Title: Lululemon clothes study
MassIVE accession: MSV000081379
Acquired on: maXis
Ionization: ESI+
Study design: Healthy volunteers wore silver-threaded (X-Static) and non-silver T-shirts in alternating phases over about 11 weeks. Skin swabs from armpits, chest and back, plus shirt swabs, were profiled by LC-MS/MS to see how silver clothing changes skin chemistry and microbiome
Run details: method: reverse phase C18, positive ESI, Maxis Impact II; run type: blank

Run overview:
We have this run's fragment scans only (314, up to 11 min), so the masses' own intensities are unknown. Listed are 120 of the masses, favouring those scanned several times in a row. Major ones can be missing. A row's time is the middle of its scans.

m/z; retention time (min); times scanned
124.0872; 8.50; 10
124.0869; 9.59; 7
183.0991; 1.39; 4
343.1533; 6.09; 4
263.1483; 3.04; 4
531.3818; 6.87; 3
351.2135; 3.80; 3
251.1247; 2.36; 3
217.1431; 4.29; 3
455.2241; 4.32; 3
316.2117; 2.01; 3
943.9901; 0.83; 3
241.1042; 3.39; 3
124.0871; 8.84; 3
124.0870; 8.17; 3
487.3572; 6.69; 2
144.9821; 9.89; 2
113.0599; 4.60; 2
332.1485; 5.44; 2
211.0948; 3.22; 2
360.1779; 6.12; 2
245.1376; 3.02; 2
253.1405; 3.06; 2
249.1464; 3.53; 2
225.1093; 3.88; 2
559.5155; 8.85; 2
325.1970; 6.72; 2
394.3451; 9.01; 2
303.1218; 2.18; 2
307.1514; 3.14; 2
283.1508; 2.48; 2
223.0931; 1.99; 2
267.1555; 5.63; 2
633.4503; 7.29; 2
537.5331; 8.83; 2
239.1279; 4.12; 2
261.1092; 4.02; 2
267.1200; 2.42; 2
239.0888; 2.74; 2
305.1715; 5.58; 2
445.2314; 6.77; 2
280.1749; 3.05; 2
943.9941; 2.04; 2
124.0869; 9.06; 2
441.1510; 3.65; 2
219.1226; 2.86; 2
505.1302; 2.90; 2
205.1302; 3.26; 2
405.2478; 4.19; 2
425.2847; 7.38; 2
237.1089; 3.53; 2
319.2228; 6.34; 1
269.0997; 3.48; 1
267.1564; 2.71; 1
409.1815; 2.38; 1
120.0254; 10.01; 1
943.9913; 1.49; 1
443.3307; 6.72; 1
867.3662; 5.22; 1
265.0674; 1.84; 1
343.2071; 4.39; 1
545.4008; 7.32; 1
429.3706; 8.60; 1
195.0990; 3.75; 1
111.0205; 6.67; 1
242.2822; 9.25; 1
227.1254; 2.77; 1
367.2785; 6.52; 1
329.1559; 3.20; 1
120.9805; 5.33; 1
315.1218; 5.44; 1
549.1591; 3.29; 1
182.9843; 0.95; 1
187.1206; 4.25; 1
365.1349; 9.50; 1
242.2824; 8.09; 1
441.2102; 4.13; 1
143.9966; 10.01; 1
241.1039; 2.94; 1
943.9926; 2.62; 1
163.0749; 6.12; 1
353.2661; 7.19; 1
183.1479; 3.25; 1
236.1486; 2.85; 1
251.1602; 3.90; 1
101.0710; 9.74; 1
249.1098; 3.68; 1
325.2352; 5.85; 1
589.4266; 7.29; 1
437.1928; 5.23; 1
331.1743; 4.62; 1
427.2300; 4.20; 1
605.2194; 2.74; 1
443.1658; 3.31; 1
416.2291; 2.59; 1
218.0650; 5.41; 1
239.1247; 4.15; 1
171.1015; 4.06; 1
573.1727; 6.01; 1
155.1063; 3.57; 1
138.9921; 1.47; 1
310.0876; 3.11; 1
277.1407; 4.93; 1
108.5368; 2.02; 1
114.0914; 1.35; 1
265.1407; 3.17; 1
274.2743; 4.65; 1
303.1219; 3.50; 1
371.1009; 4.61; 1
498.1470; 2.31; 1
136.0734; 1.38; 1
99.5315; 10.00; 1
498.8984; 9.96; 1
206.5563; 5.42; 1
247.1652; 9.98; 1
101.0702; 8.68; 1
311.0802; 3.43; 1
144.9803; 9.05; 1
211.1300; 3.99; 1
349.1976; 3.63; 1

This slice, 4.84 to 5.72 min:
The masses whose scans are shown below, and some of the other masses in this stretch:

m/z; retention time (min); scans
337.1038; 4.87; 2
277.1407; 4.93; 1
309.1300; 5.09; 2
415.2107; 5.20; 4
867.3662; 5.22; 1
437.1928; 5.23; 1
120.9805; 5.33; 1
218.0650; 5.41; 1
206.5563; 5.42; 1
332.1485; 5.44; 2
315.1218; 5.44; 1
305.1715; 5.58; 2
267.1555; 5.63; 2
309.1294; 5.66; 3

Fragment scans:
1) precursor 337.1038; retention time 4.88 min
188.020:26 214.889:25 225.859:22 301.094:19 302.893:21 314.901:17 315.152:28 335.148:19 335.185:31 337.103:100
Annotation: Composition C18H18NaO5+; not identified further. This ion alone may not settle the call. Much of the strong signal is not assigned to this ion.

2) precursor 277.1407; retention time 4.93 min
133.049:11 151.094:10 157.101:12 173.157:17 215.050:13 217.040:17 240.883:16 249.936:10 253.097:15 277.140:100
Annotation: Composition C14H22NaO4+; not identified further. This ion alone may not settle the call.

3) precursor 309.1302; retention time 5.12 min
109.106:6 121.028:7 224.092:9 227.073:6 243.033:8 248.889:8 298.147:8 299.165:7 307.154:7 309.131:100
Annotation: Ion formula probably C14H22NaO6+. This ion alone may not settle the call.

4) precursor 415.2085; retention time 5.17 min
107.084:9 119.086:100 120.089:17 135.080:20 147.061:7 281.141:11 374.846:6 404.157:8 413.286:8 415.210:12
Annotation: C24H31O6+; most likely C24H30O6 as [M+H]+. No structure assigned. A better scan would help confirm this.
Fragment ions: 107.084 = C8H11+; 119.086 = C9H11+; 135.080 = C9H11O+; 281.141 = C15H21O5+ (C9H10O lost); 415.210 = C24H31O6+ precursor

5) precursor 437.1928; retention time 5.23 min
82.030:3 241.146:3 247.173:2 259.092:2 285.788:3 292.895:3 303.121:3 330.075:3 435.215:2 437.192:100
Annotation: Elutes with scan 4, and the two masses fit one molecule, C24H30O6, as [M+H]+ there and [M+Na]+ here. So this ion is probably C24H30NaO6+.

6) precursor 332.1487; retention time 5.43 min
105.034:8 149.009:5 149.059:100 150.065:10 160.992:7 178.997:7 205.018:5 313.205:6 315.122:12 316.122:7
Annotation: C18H22NO5+; most likely C18H18O5 as [M+NH4]+. No structure assigned.
Fragment ions: 105.034 = C7H5O+; 149.059 = C9H9O2+ (C9H13NO3 lost); 315.122 = C18H19O5+ (NH3 lost)
Possible structures for C18H18O5 [M+NH4]+ (probability): Diethylene glycol dibenzoate, O=C(OCCOCCOC(=O)c1ccccc1)c1ccccc1 0.18; none of these 0.82

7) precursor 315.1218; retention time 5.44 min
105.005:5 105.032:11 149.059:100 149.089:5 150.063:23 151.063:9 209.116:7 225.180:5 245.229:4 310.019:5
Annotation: Appears at about the same time as scan 6, and together they fit one molecule, C18H18O5, as [M+NH4]+ there and [M+H]+ here. Likely Diethylene glycol dibenzoate, O=C(OCCOCCOC(=O)c1ccccc1)c1ccccc1 (C18H18O5, [M+H]+). A better scan would help confirm this.
Fragment ions: 105.032 = C7H5O+ benzoyl; 149.059 = C9H9O2+ (*CCOC(=O)c1ccccc1)
Possible structures for C18H18O5 [M+H]+ (probability): Diethylene glycol dibenzoate, O=C(OCCOCCOC(=O)c1ccccc1)c1ccccc1 0.82; none of these 0.18

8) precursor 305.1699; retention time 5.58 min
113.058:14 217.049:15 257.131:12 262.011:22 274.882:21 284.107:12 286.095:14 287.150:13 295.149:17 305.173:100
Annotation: Ion formula probably C16H26NaO4+. This ion alone may not settle the call.

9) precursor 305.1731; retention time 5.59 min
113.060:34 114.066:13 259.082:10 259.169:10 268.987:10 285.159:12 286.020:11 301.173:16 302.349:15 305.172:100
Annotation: Ion formula probably C16H26NaO4+. This ion alone may not settle the call.

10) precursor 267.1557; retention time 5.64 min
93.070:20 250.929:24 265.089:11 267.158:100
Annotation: Composition C13H24NaO4+; not identified further. This ion alone may not settle the call.

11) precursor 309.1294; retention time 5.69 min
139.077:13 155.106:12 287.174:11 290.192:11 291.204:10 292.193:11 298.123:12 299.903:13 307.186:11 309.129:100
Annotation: Ion formula probably C14H22NaO6+. This ion alone may not settle the call.

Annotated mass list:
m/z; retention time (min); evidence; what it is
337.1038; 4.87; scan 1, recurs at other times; probably C18H18NaO5+ (the spectrum may be mixed) (perhaps background, or a peak's tail)
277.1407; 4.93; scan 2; probably C14H22NaO4+
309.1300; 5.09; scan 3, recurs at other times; tentatively C14H22NaO6+ (perhaps background, or a peak's tail)
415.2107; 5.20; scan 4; probably C24H30O6 [M+H]+
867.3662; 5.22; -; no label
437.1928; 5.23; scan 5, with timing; probably [M+Na]+ of the molecule that gives 415.2107 (C24H30O6)
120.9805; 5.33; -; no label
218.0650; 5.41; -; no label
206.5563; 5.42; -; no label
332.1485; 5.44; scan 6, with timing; probably [M+NH4]+ of the molecule that gives 315.1218 (likely Diethylene glycol dibenzoate), usually a lab contaminant
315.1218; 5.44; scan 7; likely Diethylene glycol dibenzoate, C18H18O5 [M+H]+, usually a lab contaminant
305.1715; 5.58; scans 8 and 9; tentatively C16H26NaO4+
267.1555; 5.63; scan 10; probably C13H24NaO4+
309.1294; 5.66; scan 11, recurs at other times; tentatively C14H22NaO6+ (perhaps background, or a peak's tail)

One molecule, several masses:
- At 5.20 min, 2 masses probably come from one molecule, C24H30O6: 415.2107 [M+H]+ and 437.1928 [M+Na]+.
- At 5.44 min, 2 masses probably come from one molecule, likely Diethylene glycol dibenzoate (C18H18O5), usually a lab contaminant: 315.1218 [M+H]+ and 332.1485 [M+NH4]+.